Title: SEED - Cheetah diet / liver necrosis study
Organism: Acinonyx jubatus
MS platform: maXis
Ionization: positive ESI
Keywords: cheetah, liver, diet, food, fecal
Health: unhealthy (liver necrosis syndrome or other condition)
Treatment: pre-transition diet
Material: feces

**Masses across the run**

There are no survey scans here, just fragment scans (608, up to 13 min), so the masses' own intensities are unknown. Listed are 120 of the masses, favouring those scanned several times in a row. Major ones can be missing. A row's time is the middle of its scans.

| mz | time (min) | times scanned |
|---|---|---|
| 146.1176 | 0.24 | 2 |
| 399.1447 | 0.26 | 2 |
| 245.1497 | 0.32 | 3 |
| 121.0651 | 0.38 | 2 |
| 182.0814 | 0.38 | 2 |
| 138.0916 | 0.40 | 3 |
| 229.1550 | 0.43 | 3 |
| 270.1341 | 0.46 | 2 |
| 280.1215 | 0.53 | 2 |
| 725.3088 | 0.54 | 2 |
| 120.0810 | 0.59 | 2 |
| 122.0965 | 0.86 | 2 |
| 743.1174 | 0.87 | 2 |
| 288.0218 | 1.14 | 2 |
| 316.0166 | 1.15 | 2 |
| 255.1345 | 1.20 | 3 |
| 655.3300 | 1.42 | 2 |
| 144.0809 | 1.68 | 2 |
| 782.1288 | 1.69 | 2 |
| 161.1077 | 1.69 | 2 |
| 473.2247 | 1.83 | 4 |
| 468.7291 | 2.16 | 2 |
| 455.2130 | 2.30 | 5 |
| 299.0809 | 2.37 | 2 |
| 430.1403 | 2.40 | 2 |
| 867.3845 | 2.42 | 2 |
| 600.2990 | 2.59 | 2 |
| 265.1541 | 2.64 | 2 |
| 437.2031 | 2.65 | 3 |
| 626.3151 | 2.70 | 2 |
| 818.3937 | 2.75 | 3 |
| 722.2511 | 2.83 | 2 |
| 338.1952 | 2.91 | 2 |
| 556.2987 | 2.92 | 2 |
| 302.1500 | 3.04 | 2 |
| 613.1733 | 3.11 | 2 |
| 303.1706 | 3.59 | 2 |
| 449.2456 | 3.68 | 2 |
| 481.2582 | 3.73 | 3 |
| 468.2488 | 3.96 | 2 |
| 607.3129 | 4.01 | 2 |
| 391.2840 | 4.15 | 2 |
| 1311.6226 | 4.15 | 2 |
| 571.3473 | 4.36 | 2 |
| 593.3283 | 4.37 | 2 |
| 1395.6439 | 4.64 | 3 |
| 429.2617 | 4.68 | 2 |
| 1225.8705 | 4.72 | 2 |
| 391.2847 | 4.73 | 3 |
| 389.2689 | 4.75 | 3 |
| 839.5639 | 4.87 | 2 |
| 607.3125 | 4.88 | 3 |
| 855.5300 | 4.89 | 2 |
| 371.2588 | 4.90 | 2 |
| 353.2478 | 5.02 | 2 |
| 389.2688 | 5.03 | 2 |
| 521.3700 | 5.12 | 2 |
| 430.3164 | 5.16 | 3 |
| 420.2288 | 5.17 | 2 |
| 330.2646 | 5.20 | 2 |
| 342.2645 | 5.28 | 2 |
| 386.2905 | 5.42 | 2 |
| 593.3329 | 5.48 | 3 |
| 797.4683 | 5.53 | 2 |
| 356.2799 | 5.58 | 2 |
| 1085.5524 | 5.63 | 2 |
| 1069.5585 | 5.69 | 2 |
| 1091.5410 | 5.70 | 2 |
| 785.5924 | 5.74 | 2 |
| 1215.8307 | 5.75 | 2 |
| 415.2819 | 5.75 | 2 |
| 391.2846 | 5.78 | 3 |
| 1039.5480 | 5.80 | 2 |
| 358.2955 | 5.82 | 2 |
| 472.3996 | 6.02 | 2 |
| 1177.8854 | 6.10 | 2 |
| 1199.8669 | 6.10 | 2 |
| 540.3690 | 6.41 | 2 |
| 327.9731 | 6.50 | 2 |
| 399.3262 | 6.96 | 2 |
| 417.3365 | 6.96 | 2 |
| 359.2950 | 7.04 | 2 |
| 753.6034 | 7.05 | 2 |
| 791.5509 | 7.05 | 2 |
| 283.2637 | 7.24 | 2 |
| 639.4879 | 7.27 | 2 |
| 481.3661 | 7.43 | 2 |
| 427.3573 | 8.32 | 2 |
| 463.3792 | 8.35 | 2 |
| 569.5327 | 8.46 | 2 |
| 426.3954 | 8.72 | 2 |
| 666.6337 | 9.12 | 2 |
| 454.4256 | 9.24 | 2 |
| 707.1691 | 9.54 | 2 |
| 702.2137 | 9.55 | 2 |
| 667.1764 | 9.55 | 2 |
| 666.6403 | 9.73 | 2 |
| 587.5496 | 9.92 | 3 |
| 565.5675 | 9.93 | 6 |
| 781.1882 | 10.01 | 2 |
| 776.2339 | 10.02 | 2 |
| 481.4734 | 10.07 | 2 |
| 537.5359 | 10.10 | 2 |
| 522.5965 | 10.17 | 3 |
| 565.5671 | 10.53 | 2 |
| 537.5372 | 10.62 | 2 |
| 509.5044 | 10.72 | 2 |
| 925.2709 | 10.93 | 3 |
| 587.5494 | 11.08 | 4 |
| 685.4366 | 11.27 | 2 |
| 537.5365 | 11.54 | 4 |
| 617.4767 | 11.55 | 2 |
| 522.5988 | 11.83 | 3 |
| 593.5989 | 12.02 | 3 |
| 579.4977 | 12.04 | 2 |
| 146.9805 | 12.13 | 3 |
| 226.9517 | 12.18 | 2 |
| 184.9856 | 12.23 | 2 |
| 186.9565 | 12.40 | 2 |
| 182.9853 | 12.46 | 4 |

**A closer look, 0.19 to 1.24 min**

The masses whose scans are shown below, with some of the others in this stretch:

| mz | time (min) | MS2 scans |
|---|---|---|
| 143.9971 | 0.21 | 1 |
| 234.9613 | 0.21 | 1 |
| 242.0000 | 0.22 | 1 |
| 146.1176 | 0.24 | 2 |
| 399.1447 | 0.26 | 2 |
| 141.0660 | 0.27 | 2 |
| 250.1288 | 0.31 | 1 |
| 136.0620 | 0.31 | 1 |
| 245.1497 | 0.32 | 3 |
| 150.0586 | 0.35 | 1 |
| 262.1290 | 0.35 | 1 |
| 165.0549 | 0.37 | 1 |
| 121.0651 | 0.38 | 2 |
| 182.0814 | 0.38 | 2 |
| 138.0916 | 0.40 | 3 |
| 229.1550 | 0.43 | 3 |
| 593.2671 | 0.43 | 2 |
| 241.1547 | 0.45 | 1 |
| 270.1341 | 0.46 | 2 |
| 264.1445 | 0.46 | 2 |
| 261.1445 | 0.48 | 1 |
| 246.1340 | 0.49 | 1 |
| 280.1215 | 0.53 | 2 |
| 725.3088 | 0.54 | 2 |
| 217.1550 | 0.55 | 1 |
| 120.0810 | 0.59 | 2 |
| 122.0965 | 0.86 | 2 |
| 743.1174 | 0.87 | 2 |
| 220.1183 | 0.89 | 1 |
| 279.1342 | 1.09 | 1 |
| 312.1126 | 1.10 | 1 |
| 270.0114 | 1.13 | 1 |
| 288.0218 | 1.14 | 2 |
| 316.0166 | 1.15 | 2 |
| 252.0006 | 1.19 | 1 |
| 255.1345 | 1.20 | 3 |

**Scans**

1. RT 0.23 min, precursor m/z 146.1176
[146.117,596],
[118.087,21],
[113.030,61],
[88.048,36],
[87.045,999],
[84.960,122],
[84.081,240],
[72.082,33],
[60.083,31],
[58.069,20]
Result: [M]+ of C7H16NO2; best candidate, uncertain: Acetylcholine, CC(=O)OCC[N+](C)(C)C.
Assigned peaks: 84.081 C5H10N+ loss of C2H6O2; 87.045 C4H7O2+ loss of C3H9N; 146.117 C7H16NO2+ precursor
Possible structures for C7H16NO2 [M]+ (probability): Acetylcholine, CC(=O)OCC[N+](C)(C)C: 56%; Deoxycarnitine, C[N+](C)(C)CCCC(=O)O: 9%; other: 35%

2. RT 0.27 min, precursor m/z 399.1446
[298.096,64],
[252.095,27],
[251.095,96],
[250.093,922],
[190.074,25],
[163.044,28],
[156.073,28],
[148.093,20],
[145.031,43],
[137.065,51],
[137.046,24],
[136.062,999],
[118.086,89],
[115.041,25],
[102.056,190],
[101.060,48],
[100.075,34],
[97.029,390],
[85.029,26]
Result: C15H22N6O5S, [M+H]+: S-adenosyl-L-methionine or an isomer (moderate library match). C(N)(CC[S+](C)CC1OC(n2cnc3c(N)ncnc32)C(O)C1O)C(=O)[O-].
Assigned peaks: 97.029 C5H5O2+; 136.062 C5H6N5+; 250.093 C10H12N5O3+; 298.096 C11H16N5O3S+

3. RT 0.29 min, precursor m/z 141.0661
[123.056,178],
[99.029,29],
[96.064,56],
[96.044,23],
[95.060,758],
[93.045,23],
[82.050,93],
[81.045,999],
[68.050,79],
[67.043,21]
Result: [M+H]+ of C6H8N2O2, probably imidazole propionate, O=C(O)CCc1c[nH]cn1. Likely class: Azoles.
Assigned peaks: 68.050 C4H6N+ loss of C2H3NO2; 81.045 C4H5N2+ from *Cc1c[nH]cn1; 95.060 C5H7N2+ loss of CH2O2; 123.056 C6H7N2O+ loss of H2O
Possible structures for C6H8N2O2 [M+H]+ (probability): imidazole propionate, O=C(O)CCc1c[nH]cn1: 71%; other: 29%

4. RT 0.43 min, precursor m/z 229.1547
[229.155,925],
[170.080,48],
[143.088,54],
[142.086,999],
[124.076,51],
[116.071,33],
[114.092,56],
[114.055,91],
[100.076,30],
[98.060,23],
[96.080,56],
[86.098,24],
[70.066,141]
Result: [M]+ of C11H21N2O3; best candidate, uncertain: Tmap, CC(C(=O)N1CCCC1C(=O)[O-])[N+](C)(C)C.
Assigned peaks: 70.066 C4H8N+; 96.080 C6H10N+; 114.055 C5H8NO2+; 114.092 C6H12NO+; 124.076 C7H10NO+; 142.086 C7H12NO2+ loss of C4H9NO; 229.155 C11H21N2O3+ precursor
Possible structures (probability): Tmap, CC(C(=O)N1CCCC1C(=O)[O-])[N+](C)(C)C as [M]+: 68%; C[N+](C)(C)CCC(=O)N1CCCC1C(=O)O as [M]+ (in silico): 3%; other: 29%

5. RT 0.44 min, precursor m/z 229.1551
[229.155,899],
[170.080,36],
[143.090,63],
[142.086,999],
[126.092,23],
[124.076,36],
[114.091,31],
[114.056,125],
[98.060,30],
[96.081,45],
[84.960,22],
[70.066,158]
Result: [M]+ of C11H21N2O3; best candidate, uncertain: Tmap, CC(C(=O)N1CCCC1C(=O)[O-])[N+](C)(C)C.
Assigned peaks: 70.066 C4H8N+; 96.081 C6H10N+; 114.056 C5H8NO2+; 142.086 C7H12NO2+ loss of C4H9NO; 229.155 C11H21N2O3+ precursor
Possible structures (probability): Tmap, CC(C(=O)N1CCCC1C(=O)[O-])[N+](C)(C)C as [M]+: 68%; C[N+](C)(C)CCC(=O)N1CCCC1C(=O)O as [M]+ (in silico): 3%; other: 29%

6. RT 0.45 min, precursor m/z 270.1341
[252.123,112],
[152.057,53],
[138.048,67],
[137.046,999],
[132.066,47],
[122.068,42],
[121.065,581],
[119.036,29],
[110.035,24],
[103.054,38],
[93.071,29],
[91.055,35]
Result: The ion is C13H20NO5+. A better scan would help confirm this.

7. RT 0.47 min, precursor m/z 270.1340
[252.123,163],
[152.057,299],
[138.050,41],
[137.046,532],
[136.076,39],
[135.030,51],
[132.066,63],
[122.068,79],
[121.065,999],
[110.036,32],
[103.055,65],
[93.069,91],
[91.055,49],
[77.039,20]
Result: Likely formula C13H19NO5 ([M+H]+, ion C13H20NO5+). Likely class: Phenols.
Assigned peaks: 93.069 C7H9+; 103.055 C8H7+; 121.065 C8H9O+; 132.066 C5H10NO3+; 252.123 C13H18NO4+ loss of H2O

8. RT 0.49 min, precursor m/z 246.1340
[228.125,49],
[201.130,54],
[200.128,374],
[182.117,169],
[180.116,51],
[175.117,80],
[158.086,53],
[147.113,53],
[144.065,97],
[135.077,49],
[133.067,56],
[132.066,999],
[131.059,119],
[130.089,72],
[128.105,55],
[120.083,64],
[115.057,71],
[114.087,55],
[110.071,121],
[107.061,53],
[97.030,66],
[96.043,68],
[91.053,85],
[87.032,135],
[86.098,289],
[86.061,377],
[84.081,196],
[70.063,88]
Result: The ion is C11H20NO5+. Another ion of the same compound would help confirm this.
Assigned peaks: 84.081 C5H10N+; 86.061 C4H8NO+; 86.098 C5H12N+; 132.066 C5H10NO3+; 144.065 C6H10NO3+; 182.117 C10H16NO2+ loss of CH2O2 + H2O; 200.128 C10H18NO3+ loss of CH2O2

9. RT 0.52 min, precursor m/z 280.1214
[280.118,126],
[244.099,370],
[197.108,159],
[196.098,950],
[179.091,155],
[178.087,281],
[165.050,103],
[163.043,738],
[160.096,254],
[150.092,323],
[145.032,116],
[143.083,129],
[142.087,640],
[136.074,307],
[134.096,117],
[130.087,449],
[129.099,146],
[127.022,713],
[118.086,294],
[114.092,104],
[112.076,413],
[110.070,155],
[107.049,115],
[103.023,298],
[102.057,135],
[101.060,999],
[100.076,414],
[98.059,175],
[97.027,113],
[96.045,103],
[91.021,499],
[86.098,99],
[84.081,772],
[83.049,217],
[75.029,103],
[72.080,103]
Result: Best ion formula, uncertain: C11H22NO5S+.
Assigned peaks: 72.080 C4H10N+; 83.049 C5H7O+; 84.081 C5H10N+; 86.098 C5H12N+; 91.021 C3H7OS+; 96.045 C5H6NO+; 98.059 C5H8NO+; 100.076 C5H10NO+; 101.060 C5H9O2+; 107.049 C7H7O+; 112.076 C6H10NO+; 114.092 C6H12NO+; 118.086 C5H12NO2+; 127.022 C6H7OS+; 130.087 C6H12NO2+; 134.096 C9H12N+; 142.087 C7H12NO2+; 145.032 C6H9O2S+; 150.092 C9H12NO+; 160.096 C7H14NO3+; 163.043 C6H11O3S+; 178.087 C10H12NO2+; 179.091 C7H15O5+; 196.098 C10H14NO3+

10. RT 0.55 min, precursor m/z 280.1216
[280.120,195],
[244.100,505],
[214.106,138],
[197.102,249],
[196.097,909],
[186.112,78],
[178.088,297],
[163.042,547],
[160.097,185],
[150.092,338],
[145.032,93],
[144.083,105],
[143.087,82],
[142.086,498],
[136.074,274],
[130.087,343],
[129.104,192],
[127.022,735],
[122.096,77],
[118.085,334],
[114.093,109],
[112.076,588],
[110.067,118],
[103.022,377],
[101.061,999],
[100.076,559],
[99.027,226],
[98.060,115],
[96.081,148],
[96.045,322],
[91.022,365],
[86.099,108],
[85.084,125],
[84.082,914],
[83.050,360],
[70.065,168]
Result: Best ion formula, uncertain: C11H22NO5S+.
Assigned peaks: 70.065 C4H8N+; 84.082 C5H10N+; 91.022 C3H7OS+; 96.045 C5H6NO+; 96.081 C6H10N+; 98.060 C5H8NO+; 100.076 C5H10NO+; 101.061 C5H9O2+; 112.076 C6H10NO+; 122.096 C8H12N+; 127.022 C6H7OS+; 130.087 C6H12NO2+; 142.086 C7H12NO2+; 145.032 C6H9O2S+; 150.092 C9H12NO+; 160.097 C7H14NO3+; 163.042 C6H11O3S+; 186.112 C9H16NO3+ loss of C2H6O2S; 196.097 C10H14NO3+; 244.100 C11H18NO3S+ loss of 2 H2O; 280.120 C11H22NO5S+ precursor

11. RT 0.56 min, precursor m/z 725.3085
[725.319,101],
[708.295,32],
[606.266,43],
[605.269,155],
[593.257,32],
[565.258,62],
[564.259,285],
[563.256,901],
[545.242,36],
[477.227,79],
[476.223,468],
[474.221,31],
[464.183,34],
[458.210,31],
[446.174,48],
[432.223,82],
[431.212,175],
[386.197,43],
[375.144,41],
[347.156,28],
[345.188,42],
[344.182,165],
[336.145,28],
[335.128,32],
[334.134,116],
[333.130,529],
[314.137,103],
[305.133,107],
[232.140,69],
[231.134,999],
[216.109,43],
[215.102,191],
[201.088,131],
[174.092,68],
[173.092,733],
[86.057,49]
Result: Best ion formula, uncertain: C29H49N4O17+.
Assigned peaks: 173.092 C7H13N2O3+; 201.088 C8H13N2O4+; 215.102 C9H15N2O4+; 231.134 C10H19N2O4+; 305.133 C24H17+; 333.130 C13H21N2O8+; 344.182 C15H26N3O6+; 345.188 C12H29N2O9+; 375.144 C20H23O7+; 386.197 C22H28NO5+; 431.212 C17H35O12+; 432.223 C20H34NO9+

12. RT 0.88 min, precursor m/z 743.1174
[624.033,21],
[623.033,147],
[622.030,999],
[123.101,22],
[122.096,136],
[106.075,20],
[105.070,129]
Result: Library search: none. Formula: undetermined. Small ions: 122.096 C8H12N+, 105.070 C8H9+.

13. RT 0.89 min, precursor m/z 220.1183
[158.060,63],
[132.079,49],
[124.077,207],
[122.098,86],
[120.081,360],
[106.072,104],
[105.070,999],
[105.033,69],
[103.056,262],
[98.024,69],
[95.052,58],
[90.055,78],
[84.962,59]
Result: The ion is C9H18NO5+.
Assigned peaks: 90.055 C3H8NO2+; 98.024 C4H4NO2+; 105.033 C7H5O+; 105.070 C8H9+; 120.081 C8H10N+; 122.098 C8H12N+; 124.077 C7H10NO+
Possible structures for C9H17NO5 [M+H]+ (probability): pantothenic acid, CC(C)(CO)C(O)C(=O)NCCC(=O)O: 34%; Hyacinthacine c2, OCC1CC(O)C2C(O)C(O)C(CO)N12: 4%; other: 62%

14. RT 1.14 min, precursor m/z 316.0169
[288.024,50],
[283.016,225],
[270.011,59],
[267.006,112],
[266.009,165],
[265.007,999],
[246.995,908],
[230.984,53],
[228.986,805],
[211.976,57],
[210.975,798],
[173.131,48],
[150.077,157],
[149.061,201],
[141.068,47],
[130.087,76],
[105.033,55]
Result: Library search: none. Formula: undetermined.

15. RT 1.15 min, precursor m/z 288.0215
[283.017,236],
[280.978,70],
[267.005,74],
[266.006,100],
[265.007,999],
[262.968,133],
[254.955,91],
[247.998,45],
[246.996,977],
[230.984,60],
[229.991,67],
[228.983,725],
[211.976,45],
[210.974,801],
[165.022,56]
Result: Likely metal adduct ion.

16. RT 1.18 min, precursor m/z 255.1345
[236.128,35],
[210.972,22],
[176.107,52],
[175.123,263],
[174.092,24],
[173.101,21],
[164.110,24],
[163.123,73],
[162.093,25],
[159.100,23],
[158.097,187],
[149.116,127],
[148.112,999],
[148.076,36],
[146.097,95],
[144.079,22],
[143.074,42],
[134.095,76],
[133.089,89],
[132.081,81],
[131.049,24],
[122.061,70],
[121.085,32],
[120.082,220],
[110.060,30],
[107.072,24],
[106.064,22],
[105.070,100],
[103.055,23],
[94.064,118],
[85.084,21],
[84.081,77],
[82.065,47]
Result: Likely formula C12H18N2O4 ([M+H]+, ion C12H19N2O4+).
Assigned peaks: 82.065 C5H8N+; 84.081 C5H10N+; 105.070 C8H9+; 120.082 C8H10N+; 122.061 C7H8NO+; 132.081 C9H10N+; 146.097 C10H12N+; 148.112 C10H14N+; 158.097 C11H12N+; 163.123 C10H15N2+ loss of C2H4O4; 175.123 C11H15N2+ loss of CH4O4; 176.107 C11H14NO+ loss of CH5NO3

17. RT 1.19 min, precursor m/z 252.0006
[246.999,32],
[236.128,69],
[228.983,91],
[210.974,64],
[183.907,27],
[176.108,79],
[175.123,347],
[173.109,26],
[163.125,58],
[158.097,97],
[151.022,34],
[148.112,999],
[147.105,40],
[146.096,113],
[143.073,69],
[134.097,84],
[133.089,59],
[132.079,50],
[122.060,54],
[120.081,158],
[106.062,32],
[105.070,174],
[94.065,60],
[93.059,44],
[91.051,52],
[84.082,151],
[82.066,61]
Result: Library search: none. Formula: undetermined.

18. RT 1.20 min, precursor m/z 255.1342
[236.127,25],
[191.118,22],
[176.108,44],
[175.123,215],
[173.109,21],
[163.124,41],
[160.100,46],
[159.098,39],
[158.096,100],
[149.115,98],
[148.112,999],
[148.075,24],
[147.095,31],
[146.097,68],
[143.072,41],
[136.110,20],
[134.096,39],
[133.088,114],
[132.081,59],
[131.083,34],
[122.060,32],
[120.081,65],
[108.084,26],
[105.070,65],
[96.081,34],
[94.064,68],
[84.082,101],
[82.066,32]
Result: Likely formula C12H18N2O4 ([M+H]+, ion C12H19N2O4+).
Assigned peaks: 105.070 C8H9+; 120.081 C8H10N+; 132.081 C9H10N+; 133.088 C9H11N+•; 146.097 C10H12N+; 148.112 C10H14N+; 158.096 C11H12N+; 163.124 C10H15N2+ loss of C2H4O4; 175.123 C11H15N2+ loss of CH4O4; 176.108 C11H14NO+ loss of CH5NO3

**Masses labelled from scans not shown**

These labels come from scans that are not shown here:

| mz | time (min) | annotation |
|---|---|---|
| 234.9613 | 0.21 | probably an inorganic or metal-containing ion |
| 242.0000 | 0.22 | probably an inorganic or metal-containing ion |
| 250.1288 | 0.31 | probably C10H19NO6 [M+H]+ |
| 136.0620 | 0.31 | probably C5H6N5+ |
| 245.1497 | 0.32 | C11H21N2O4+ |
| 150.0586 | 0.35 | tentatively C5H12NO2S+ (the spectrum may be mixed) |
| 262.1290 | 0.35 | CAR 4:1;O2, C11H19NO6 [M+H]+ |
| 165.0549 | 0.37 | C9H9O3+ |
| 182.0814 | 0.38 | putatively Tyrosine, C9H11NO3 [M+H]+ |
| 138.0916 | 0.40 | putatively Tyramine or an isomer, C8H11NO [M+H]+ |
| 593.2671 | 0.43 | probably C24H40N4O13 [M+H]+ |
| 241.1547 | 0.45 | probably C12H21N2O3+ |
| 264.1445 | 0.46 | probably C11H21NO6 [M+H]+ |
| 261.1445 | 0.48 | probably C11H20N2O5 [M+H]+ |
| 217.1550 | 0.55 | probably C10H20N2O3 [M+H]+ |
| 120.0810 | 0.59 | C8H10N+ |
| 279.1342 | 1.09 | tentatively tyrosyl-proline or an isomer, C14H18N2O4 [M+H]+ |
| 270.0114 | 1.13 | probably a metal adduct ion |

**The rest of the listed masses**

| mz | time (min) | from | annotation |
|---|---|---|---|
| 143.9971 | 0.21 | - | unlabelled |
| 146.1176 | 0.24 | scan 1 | tentatively Acetylcholine, C7H16NO2 [M]+ |
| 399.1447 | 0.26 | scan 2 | tentatively S-adenosyl-L-methionine or an isomer, C15H22N6O5S [M+H]+ |
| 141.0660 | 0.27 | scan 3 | likely imidazole propionate, C6H8N2O2 [M+H]+ |
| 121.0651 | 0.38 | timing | probably [M+H-NH3]+ of the molecule that gives 138.0916 (putatively Tyramine or an isomer) |
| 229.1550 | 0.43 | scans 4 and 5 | tentatively Tmap, C11H21N2O3 [M]+ |
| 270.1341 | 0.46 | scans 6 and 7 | probably C13H19NO5 [M+H]+ |
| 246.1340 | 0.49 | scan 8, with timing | probably [M+H-H2O]+ of the molecule that gives 264.1445 (C11H21NO6) |
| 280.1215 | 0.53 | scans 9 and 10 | tentatively C11H22NO5S+ |
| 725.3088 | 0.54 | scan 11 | tentatively C29H49N4O17+ |
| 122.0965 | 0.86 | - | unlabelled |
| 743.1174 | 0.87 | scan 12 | unlabelled |
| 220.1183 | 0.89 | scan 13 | C9H18NO5+ |
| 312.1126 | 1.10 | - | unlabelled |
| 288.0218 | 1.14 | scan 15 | probably a metal adduct ion |
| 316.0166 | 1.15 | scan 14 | unlabelled |
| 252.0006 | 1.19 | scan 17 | unlabelled |
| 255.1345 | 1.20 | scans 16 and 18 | probably C12H18N2O4 [M+H]+ |

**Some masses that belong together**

- At 0.40 min, 2 masses probably come from one molecule, putatively Tyramine or an isomer (C8H11NO): 138.0916 [M+H]+ and 121.0651 [M+H-NH3]+.
- At 0.46 min, 2 masses probably come from one molecule, C11H21NO6: 264.1445 [M+H]+ and 246.1340 [M+H-H2O]+.